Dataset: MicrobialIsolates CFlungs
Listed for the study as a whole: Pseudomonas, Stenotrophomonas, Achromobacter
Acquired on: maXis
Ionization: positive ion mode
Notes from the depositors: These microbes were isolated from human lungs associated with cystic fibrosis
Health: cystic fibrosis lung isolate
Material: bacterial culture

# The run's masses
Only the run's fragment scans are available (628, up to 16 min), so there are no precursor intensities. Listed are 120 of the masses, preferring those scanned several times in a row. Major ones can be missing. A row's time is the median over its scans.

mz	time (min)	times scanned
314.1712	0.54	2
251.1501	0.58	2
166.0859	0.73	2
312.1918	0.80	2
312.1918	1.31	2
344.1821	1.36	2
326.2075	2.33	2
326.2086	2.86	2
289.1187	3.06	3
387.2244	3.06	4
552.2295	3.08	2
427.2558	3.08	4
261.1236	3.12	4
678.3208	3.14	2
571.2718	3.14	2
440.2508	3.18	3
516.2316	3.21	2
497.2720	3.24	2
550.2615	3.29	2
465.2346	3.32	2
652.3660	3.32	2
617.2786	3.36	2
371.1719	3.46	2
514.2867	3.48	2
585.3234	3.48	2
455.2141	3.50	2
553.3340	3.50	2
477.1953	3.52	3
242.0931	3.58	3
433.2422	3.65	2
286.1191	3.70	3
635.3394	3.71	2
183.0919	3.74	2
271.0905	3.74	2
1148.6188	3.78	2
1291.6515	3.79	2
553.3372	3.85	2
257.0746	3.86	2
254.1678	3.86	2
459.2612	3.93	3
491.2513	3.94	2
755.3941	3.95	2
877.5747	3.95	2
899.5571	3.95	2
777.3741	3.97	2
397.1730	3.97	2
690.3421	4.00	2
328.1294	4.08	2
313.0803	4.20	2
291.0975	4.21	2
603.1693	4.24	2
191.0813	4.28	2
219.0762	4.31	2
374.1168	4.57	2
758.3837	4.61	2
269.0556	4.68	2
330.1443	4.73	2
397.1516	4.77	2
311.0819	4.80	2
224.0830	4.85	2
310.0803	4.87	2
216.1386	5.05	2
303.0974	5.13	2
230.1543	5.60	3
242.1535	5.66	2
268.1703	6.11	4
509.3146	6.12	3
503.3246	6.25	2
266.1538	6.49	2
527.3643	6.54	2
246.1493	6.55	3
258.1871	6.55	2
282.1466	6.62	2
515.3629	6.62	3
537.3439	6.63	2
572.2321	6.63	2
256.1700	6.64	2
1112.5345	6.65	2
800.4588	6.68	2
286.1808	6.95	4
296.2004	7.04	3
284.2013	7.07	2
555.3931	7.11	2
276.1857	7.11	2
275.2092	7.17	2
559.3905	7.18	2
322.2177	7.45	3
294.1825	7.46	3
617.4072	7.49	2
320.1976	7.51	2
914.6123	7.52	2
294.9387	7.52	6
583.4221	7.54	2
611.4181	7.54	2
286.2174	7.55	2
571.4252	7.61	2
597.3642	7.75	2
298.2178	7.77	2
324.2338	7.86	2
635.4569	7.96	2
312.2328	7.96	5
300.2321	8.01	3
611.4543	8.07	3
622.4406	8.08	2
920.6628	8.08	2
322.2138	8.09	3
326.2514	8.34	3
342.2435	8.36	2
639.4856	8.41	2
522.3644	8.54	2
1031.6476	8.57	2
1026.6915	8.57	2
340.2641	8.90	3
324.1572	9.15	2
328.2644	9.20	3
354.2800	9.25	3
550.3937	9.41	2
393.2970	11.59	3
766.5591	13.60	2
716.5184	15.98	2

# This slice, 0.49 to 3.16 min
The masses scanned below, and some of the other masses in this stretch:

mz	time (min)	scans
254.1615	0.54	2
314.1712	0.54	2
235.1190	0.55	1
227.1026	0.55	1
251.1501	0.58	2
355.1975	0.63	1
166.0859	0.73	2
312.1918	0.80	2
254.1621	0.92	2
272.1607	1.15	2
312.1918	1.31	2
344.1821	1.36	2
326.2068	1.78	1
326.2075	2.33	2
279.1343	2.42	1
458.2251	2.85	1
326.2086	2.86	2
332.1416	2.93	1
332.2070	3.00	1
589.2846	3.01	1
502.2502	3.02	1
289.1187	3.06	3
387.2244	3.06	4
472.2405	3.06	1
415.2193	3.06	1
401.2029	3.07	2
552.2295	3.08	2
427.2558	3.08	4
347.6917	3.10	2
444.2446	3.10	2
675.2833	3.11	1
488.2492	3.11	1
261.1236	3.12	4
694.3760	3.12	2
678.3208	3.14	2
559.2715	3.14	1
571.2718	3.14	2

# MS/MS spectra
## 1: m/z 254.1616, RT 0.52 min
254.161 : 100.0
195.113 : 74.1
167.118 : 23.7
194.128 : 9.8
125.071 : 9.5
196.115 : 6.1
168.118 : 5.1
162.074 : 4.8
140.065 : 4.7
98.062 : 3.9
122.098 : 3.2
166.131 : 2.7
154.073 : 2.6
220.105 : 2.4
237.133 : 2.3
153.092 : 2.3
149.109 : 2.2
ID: Tentatively Verpacamide A, NC(N)=NCCCC1NC(=O)C2CCCN2C1=O or a related isomer (C11H19N5O2, [M+H]+).
Peak assignments: 125.071 C6H9N2O+; 167.118 C9H15N2O+; 194.128 C10H16N3O+; 195.113 C10H15N2O2+; 254.161 C11H20N5O2+ precursor

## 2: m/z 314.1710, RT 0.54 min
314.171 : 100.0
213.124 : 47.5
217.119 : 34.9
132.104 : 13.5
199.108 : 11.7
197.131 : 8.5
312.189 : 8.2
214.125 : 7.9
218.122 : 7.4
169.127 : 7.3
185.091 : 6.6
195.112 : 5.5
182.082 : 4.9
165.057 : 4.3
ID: Ranked ion formulas (unconfirmed): C14H24N3O5+ 0.16.

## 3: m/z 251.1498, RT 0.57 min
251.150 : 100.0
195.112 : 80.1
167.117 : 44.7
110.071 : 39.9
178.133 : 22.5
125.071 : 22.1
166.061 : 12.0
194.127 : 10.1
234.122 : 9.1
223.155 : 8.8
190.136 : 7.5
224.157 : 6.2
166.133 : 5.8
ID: C12H19N4O2+; most likely C12H18N4O2 as [M+H]+. No structure assigned.
Chance of each structure for C12H18N4O2 [M+H]+: Cyclo(histidyl-leucyl), CC(C)CC1NC(=O)C(Cc2cnc[nH]2)NC1=O (37%); other (63%)
Peak assignments: 110.071 C5H8N3+; 125.071 C6H9N2O+; 166.061 C7H8N3O2+; 166.133 C9H16N3+; 167.117 C9H15N2O+; 178.133 C10H16N3+; 195.112 C10H15N2O2+; 223.155 C11H19N4O+; 234.122 C12H16N3O2+; 251.150 C12H19N4O2+ precursor

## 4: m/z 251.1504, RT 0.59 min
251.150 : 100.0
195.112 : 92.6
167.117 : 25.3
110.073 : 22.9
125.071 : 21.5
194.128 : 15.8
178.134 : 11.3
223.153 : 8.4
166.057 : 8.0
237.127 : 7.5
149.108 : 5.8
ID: C12H19N4O2+; most likely C12H18N4O2 as [M+H]+. No structure assigned. Likely class: Carboxylic acids and derivatives.
Chance of each structure for C12H18N4O2 [M+H]+: Cyclo(histidyl-leucyl), CC(C)CC1NC(=O)C(Cc2cnc[nH]2)NC1=O (37%); other (63%)
Peak assignments: 125.071 C6H9N2O+; 149.108 C9H13N2+; 167.117 C9H15N2O+; 178.134 C10H16N3+; 194.128 C10H16N3O+; 195.112 C10H15N2O2+; 223.153 C11H19N4O+; 251.150 C12H19N4O2+ precursor

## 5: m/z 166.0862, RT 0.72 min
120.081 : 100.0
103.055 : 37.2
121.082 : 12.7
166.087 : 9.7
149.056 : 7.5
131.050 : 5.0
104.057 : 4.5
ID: [M+H]+ of C9H11NO2: Phenylalanine, NC(Cc1ccccc1)C(=O)O. Likely class: Carboxylic acids and derivatives.
Chance of each structure for C9H11NO2 [M+H]+: Phenylalanine, NC(Cc1ccccc1)C(=O)O (93%); other (7%)
Peak assignments: 103.055 C8H7+; 120.081 C8H10N+ phenylalanine immonium; 131.050 C9H7O+; 166.087 C9H12NO2+ precursor

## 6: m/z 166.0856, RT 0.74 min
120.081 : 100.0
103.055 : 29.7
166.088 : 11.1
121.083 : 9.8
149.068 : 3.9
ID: C9H12NO2+; most likely C9H11NO2 as [M+H]+. No structure assigned.
Chance of each structure for C9H11NO2 [M+H]+: Phenylalanine, NC(Cc1ccccc1)C(=O)O (34%); other (66%)
Peak assignments: 103.055 C8H7+; 120.081 C8H10N+; 166.088 C9H12NO2+ precursor

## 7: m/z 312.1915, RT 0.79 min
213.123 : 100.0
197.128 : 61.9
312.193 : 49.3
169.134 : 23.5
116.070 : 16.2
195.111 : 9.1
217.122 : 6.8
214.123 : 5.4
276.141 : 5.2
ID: Val-pro-pro, CC(C)C(N)C(=O)N1CCCC1C(=O)N1CCCC1C(=O)O or a close isomer (C15H25N3O4, [M+H]+). Likely class: Polypeptides.
Chance of each structure for C15H25N3O4 [M+H]+: Val-pro-pro, CC(C)C(N)C(=O)N1CCCC1C(=O)N1CCCC1C(=O)O (32%); other (68%)
Peak assignments: 116.070 C5H10NO2+; 169.134 C9H17N2O+; 197.128 C10H17N2O2+; 213.123 C10H17N2O3+; 214.123 C14H16NO+; 217.122 C14H17O2+; 312.193 C15H26N3O4+ precursor

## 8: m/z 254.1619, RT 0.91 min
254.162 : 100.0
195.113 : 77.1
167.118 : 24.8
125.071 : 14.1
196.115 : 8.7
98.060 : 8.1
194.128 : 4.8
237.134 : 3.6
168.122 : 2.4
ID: Tentatively Verpacamide A, NC(N)=NCCCC1NC(=O)C2CCCN2C1=O or a related isomer (C11H19N5O2, [M+H]+).
Peak assignments: 98.060 C5H8NO+; 125.071 C6H9N2O+; 167.118 C9H15N2O+; 194.128 C10H16N3O+; 195.113 C10H15N2O2+; 237.134 C11H17N4O2+; 254.162 C11H20N5O2+ precursor

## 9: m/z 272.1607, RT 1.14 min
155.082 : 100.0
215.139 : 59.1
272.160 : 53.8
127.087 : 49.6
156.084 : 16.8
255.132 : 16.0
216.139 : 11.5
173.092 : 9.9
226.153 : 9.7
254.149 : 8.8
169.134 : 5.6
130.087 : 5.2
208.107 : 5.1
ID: Tentatively Gly-Pro-Val, CC(C)C(NC(=O)C1CCCN1C(=O)CN)C(=O)O or a related isomer (C12H21N3O4, [M+H]+).
Peak assignments: 127.087 C6H11N2O+; 130.087 C6H12NO2+; 155.082 C7H11N2O2+; 169.134 C9H17N2O+; 173.092 C7H13N2O3+; 208.107 C10H14N3O2+; 215.139 C10H19N2O3+; 254.149 C12H20N3O3+; 272.160 C12H22N3O4+ precursor

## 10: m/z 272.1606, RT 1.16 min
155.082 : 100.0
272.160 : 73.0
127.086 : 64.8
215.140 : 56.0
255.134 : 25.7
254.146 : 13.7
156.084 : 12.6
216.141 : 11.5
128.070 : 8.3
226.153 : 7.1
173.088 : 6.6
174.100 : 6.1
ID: Tentatively Gly-Pro-Val, CC(C)C(NC(=O)C1CCCN1C(=O)CN)C(=O)O or a related isomer (C12H21N3O4, [M+H]+).
Peak assignments: 127.086 C6H11N2O+; 128.070 C6H10NO2+; 155.082 C7H11N2O2+; 226.153 C11H20N3O2+; 255.134 C12H19N2O4+; 272.160 C12H22N3O4+ precursor

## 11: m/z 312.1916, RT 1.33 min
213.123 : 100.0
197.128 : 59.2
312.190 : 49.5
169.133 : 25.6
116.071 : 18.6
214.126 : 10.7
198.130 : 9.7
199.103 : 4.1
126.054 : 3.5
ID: Val-pro-pro, CC(C)C(N)C(=O)N1CCCC1C(=O)N1CCCC1C(=O)O or a close isomer (C15H25N3O4, [M+H]+). Likely class: Polypeptides.
Chance of each structure for C15H25N3O4 [M+H]+: Val-pro-pro, CC(C)C(N)C(=O)N1CCCC1C(=O)N1CCCC1C(=O)O (43%); other (57%)
Peak assignments: 116.071 C5H10NO2+; 169.133 C9H17N2O+; 197.128 C10H17N2O2+; 213.123 C10H17N2O3+; 312.190 C15H26N3O4+ precursor

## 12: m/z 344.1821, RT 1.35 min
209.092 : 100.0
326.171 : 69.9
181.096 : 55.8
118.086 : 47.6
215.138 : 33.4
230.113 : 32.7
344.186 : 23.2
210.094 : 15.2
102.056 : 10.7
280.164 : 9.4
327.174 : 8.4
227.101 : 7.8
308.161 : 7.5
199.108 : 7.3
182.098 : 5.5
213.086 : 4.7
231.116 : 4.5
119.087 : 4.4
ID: Ion formula probably C15H26N3O6+. This spectrum alone may not be enough to confirm it.
Chance of each structure for C15H25N3O6 [M+H]+: Val-Glu-Pro, CC(C)C(N)C(=O)NC(CCC(=O)O)C(=O)N1CCCC1C(=O)O (40%); Glu-Val-Pro, CC(C)C(NC(=O)C(N)CCC(=O)O)C(=O)N1CCCC1C(=O)O (4%); other (56%)
Peak assignments: 102.056 C4H8NO2+; 118.086 C5H12NO2+; 181.096 C9H13N2O2+; 199.108 C9H15N2O3+; 209.092 C10H13N2O3+; 213.086 C9H13N2O4+; 215.138 C10H19N2O3+; 227.101 C10H15N2O4+; 230.113 C9H16N3O4+; 280.164 C14H22N3O3+; 308.161 C15H22N3O4+; 326.171 C15H24N3O5+

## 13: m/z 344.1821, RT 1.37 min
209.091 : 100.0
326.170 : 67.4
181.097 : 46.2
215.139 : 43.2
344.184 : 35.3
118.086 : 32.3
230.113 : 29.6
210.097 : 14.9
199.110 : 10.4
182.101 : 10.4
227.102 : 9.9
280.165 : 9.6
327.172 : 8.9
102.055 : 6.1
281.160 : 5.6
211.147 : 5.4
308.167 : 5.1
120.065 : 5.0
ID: Ion formula probably C15H26N3O6+. This spectrum alone may not be enough to confirm it.
Chance of each structure for C15H25N3O6 [M+H]+: Val-Glu-Pro, CC(C)C(N)C(=O)NC(CCC(=O)O)C(=O)N1CCCC1C(=O)O (34%); Glu-Val-Pro, CC(C)C(NC(=O)C(N)CCC(=O)O)C(=O)N1CCCC1C(=O)O (4%); other (62%)
Peak assignments: 102.055 C4H8NO2+; 118.086 C5H12NO2+; 120.065 C4H10NO3+; 181.097 C9H13N2O2+; 199.110 C12H13N3+•; 209.091 C10H13N2O3+; 215.139 C10H19N2O3+; 227.102 C10H15N2O4+; 230.113 C9H16N3O4+; 280.165 C14H22N3O3+; 326.170 C15H24N3O5+; 344.184 C15H26N3O6+ precursor

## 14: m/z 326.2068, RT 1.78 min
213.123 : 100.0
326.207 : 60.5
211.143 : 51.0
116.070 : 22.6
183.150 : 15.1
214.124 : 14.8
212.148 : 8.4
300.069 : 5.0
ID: Tentatively Ile-Pro-Pro, CCC(C)C(N)C(=O)N1CCCC1C(=O)N1CCCC1C(=O)O or a related isomer (C16H27N3O4, [M+H]+). Likely class: Polypeptides.
Chance of each structure for C16H27N3O4 [M+H]+: Ile-Pro-Pro, CCC(C)C(N)C(=O)N1CCCC1C(=O)N1CCCC1C(=O)O (29%); Leu-Pro-Pro, CC(C)CC(N)C(=O)N1CCCC1C(=O)N1CCCC1C(=O)O (29%); other (42%)
Peak assignments: 116.070 C5H10NO2+; 183.150 C10H19N2O+; 211.143 C11H19N2O2+; 213.123 C10H17N2O3+; 326.207 C16H28N3O4+ precursor

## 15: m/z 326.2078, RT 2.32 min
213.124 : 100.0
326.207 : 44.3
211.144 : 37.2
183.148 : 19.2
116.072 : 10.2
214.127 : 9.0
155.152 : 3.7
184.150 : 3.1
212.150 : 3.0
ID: Tentatively Ile-Pro-Pro, CCC(C)C(N)C(=O)N1CCCC1C(=O)N1CCCC1C(=O)O or a related isomer (C16H27N3O4, [M+H]+). Likely class: Polypeptides.
Chance of each structure for C16H27N3O4 [M+H]+: Ile-Pro-Pro, CCC(C)C(N)C(=O)N1CCCC1C(=O)N1CCCC1C(=O)O (29%); Leu-Pro-Pro, CC(C)CC(N)C(=O)N1CCCC1C(=O)N1CCCC1C(=O)O (29%); other (42%)
Peak assignments: 183.148 C10H19N2O+; 211.144 C11H19N2O2+; 213.124 C10H17N2O3+; 326.207 C16H28N3O4+ precursor

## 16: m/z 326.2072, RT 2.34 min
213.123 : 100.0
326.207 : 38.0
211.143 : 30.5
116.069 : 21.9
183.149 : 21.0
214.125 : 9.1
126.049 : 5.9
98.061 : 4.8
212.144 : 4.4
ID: Tentatively Ile-Pro-Pro, CCC(C)C(N)C(=O)N1CCCC1C(=O)N1CCCC1C(=O)O or a related isomer (C16H27N3O4, [M+H]+). Likely class: Polypeptides.
Chance of each structure for C16H27N3O4 [M+H]+: Ile-Pro-Pro, CCC(C)C(N)C(=O)N1CCCC1C(=O)N1CCCC1C(=O)O (29%); Leu-Pro-Pro, CC(C)CC(N)C(=O)N1CCCC1C(=O)N1CCCC1C(=O)O (29%); other (42%)
Peak assignments: 183.149 C10H19N2O+; 211.143 C11H19N2O2+; 213.123 C10H17N2O3+; 326.207 C16H28N3O4+ precursor

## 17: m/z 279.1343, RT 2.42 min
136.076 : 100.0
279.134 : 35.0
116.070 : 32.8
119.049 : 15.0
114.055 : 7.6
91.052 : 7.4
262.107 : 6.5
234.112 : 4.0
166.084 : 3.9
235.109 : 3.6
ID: [M+H]+ of tyrosyl-proline (C14H18N2O4); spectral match. NC(Cc1ccc(O)cc1)C(=O)N1CCCC1C(=O)O. Belongs to Organic acids and derivatives > Carboxylic acids and derivatives.
Peak assignments: 114.055 C5H8NO2+ (*N1CCCC1C(=O)O); 116.070 C5H10NO2+ (*N1CCCC1C(=O)O); 119.049 C8H7O+; 136.076 C8H10NO+ tyrosine immonium; 234.112 C13H16NO3+; 262.107 C14H16NO4+; 279.134 C14H19N2O4+ precursor

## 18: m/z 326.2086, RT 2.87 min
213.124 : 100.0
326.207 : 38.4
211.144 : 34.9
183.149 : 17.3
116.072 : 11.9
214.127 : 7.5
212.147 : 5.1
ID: Tentatively Ile-Pro-Pro, CCC(C)C(N)C(=O)N1CCCC1C(=O)N1CCCC1C(=O)O or a related isomer (C16H27N3O4, [M+H]+). Likely class: Polypeptides.
Chance of each structure for C16H27N3O4 [M+H]+: Ile-Pro-Pro, CCC(C)C(N)C(=O)N1CCCC1C(=O)N1CCCC1C(=O)O (29%); Leu-Pro-Pro, CC(C)CC(N)C(=O)N1CCCC1C(=O)N1CCCC1C(=O)O (29%); other (42%)
Peak assignments: 183.149 C10H19N2O+; 211.144 C11H19N2O2+; 213.124 C10H17N2O3+; 326.207 C16H28N3O4+ precursor

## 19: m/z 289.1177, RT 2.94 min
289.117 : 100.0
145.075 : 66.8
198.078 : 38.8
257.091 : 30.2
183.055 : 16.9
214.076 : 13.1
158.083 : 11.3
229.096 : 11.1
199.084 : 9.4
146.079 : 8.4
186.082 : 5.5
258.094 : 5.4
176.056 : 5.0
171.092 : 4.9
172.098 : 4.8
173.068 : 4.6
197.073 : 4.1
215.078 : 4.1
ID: Ion formula probably C15H17N2O4+.
Peak assignments: 145.075 C9H9N2+; 158.083 C10H10N2+•; 171.092 C11H11N2+; 183.055 C11H7N2O+; 198.078 C12H10N2O+•; 199.084 C9H13NO4+•; 229.096 C13H13N2O2+; 257.091 C14H13N2O3+; 289.117 C15H17N2O4+ precursor

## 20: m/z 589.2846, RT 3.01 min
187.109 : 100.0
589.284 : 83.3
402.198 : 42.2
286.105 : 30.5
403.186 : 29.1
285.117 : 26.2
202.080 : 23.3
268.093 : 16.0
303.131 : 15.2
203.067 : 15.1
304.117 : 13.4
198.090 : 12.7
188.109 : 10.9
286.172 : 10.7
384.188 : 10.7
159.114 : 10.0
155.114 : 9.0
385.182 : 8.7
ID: C24H41N6O11+; most likely C24H40N6O11 as [M+H]+. No structure assigned.
Peak assignments: 187.109 C8H15N2O3+; 268.093 C11H14N3O5+; 286.172 C8H24N5O6+; 403.186 C21H27N2O6+; 589.284 C24H41N6O11+ precursor

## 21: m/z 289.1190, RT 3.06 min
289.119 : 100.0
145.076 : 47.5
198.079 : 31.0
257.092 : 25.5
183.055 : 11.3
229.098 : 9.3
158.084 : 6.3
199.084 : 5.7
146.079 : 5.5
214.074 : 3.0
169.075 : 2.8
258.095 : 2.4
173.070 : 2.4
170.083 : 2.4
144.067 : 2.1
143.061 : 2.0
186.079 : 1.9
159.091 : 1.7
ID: Ion formula probably C15H17N2O4+.
Peak assignments: 143.061 C9H7N2+; 145.076 C9H9N2+; 158.084 C10H10N2+•; 169.075 C11H9N2+; 173.070 C10H9N2O+; 183.055 C11H7N2O+; 198.079 C12H10N2O+•; 229.098 C13H13N2O2+; 257.092 C14H13N2O3+; 289.119 C15H17N2O4+ precursor

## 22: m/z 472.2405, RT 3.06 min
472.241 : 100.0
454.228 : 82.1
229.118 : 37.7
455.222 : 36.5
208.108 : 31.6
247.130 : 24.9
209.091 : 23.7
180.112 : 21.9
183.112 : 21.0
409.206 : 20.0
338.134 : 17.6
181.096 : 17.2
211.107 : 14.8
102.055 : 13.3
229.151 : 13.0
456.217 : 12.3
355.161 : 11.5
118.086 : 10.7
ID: Precursor loses H2O to 454.228. Small ions: 118.086 C5H12NO2+, 102.055 C4H8NO2+.

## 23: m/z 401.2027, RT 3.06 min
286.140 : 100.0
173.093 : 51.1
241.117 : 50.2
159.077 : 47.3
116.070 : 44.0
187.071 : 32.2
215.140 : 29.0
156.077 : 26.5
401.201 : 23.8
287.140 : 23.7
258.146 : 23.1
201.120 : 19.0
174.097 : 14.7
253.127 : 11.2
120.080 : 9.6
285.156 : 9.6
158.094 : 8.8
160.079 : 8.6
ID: C17H29N4O7+; most likely C17H28N4O7 as [M+H]+. No structure assigned.
Peak assignments: 116.070 C5H10NO2+; 120.080 C8H10N+; 156.077 C6H10N3O2+; 159.077 C6H11N2O3+; 173.093 C7H13N2O3+; 187.071 C7H11N2O4+; 215.140 C10H19N2O3+; 241.117 C11H17N2O4+; 253.127 C10H21O7+; 258.146 C11H20N3O4+; 285.156 C12H21N4O4+; 286.140 C12H20N3O5+; 287.140 C16H19N2O3+; 401.201 C17H29N4O7+ precursor

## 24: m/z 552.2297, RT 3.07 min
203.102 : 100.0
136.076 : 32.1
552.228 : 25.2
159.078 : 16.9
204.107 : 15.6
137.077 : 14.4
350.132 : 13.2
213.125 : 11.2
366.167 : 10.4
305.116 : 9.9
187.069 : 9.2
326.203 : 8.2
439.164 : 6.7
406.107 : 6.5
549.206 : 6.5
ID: Tentatively CC(NC(=O)C(N)CC(=O)O)C(=O)NC(Cc1ccc(O)cc1)C(=O)N1CCCC1C(=O)NC(CO)C(=O)O or a related isomer (C24H33N5O10, [M+H]+). Likely class: Polypeptides.
Peak assignments: 136.076 C8H10NO+; 159.078 C9H9N3+•; 203.102 C8H15N2O4+; 213.125 C10H17N2O3+; 366.167 C17H24N3O6+; 552.228 C24H34N5O10+ precursor

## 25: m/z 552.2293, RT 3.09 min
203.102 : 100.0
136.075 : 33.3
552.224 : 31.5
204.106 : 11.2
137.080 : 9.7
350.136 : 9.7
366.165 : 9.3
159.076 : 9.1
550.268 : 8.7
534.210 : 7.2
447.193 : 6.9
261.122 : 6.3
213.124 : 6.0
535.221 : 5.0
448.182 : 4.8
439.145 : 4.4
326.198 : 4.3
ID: Tentatively CC(NC(=O)C(N)CC(=O)O)C(=O)NC(Cc1ccc(O)cc1)C(=O)N1CCCC1C(=O)NC(CO)C(=O)O or a related isomer (C24H33N5O10, [M+H]+). Likely class: Polypeptides.
Peak assignments: 136.075 C8H10NO+; 159.076 C6H11N2O3+; 203.102 C8H15N2O4+; 213.124 C10H17N2O3+; 366.165 C17H24N3O6+; 439.145 C18H23N4O9+; 447.193 C19H31N2O10+; 448.182 C20H26N5O7+; 552.224 C24H34N5O10+ precursor

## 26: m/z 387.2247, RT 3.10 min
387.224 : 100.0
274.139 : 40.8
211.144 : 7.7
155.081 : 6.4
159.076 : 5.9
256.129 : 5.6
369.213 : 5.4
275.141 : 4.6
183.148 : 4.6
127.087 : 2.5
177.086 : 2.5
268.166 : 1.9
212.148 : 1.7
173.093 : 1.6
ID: C17H31N4O6+; most likely C17H30N4O6 as [M+H]+. No structure assigned. Likely class: Polypeptides.
Chance of each structure for C17H30N4O6 [M+H]+: CCC(C)C(N)C(=O)N1CCCC1C(=O)NCC(=O)NC(C(=O)O)C(C)O (in silico) (11%); CC(C)CC(N)C(=O)N1CCCC1C(=O)NCC(=O)NC(C(=O)O)C(C)O (in silico) (7%); other (82%)
Peak assignments: 127.087 C6H11N2O+; 155.081 C7H11N2O2+; 159.076 C6H11N2O3+; 177.086 C6H13N2O4+; 183.148 C10H19N2O+; 211.144 C11H19N2O2+; 256.129 C11H18N3O4+; 268.166 C13H22N3O3+; 274.139 C11H20N3O5+; 369.213 C17H29N4O5+; 387.224 C17H31N4O6+ precursor

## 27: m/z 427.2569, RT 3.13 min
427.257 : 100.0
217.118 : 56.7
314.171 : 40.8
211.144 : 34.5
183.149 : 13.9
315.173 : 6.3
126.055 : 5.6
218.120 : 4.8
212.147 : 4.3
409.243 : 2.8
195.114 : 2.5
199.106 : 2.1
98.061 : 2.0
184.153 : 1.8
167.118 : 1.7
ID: C20H35N4O6+; most likely C20H34N4O6 as [M+H]+. No structure assigned. Likely class: Polypeptides.
Chance of each structure for C20H34N4O6 [M+H]+: CC(C)CC(N)C(=O)N1CCCC1C(=O)N1CCCC1C(=O)NC(C(=O)O)C(C)O (in silico) (12%); CCC(C)C(N)C(=O)N1CCCC1C(=O)N1CCCC1C(=O)NC(C(=O)O)C(C)O (in silico) (8%); other (80%)
Peak assignments: 126.055 C6H8NO2+; 183.149 C10H19N2O+; 195.114 C10H15N2O2+; 211.144 C11H19N2O2+; 217.118 C9H17N2O4+; 314.171 C14H24N3O5+; 409.243 C20H33N4O5+; 427.257 C20H35N4O6+ precursor

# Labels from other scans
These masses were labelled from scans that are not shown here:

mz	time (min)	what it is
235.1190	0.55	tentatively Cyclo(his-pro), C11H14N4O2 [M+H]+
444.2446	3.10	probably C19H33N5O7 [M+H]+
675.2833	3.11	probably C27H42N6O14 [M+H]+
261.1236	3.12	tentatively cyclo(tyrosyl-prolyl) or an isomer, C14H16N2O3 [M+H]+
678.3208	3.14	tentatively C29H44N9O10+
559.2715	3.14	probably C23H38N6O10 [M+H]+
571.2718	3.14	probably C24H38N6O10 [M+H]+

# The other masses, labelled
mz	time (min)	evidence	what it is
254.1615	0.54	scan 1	tentatively Verpacamide A or an isomer, C11H19N5O2 [M+H]+
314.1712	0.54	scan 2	not assigned
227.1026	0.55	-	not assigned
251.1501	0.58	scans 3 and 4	probably C12H18N4O2 [M+H]+
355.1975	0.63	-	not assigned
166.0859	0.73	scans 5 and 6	Phenylalanine, C9H11NO2 [M+H]+
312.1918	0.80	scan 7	Val-pro-pro or an isomer, C15H25N3O4 [M+H]+
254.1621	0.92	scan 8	tentatively Verpacamide A or an isomer, C11H19N5O2 [M+H]+
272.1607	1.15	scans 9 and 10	tentatively Gly-Pro-Val or an isomer, C12H21N3O4 [M+H]+
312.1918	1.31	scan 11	Val-pro-pro or an isomer, C15H25N3O4 [M+H]+
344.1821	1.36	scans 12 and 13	tentatively C15H26N3O6+
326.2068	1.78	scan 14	tentatively Ile-Pro-Pro or an isomer, C16H27N3O4 [M+H]+
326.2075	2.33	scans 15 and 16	tentatively Ile-Pro-Pro or an isomer, C16H27N3O4 [M+H]+
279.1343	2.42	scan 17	putatively tyrosyl-proline, C14H18N2O4 [M+H]+
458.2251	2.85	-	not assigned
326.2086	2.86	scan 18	tentatively Ile-Pro-Pro or an isomer, C16H27N3O4 [M+H]+
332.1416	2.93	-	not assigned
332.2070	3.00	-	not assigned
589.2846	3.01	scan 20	probably C24H40N6O11 [M+H]+
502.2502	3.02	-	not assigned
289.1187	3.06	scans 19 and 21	tentatively C15H17N2O4+
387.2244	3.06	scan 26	probably C17H30N4O6 [M+H]+
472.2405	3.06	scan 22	not assigned
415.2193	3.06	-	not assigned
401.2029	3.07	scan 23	probably C17H28N4O7 [M+H]+
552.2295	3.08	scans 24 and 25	tentatively CC(NC(=O)C(N)CC(=O)O)C(=O)NC(Cc1ccc(O)cc1)C(=O)N1CCCC1C(=O)NC(CO)C(=O)O or an isomer, C24H33N5O10 [M+H]+
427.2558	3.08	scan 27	probably C20H34N4O6 [M+H]+
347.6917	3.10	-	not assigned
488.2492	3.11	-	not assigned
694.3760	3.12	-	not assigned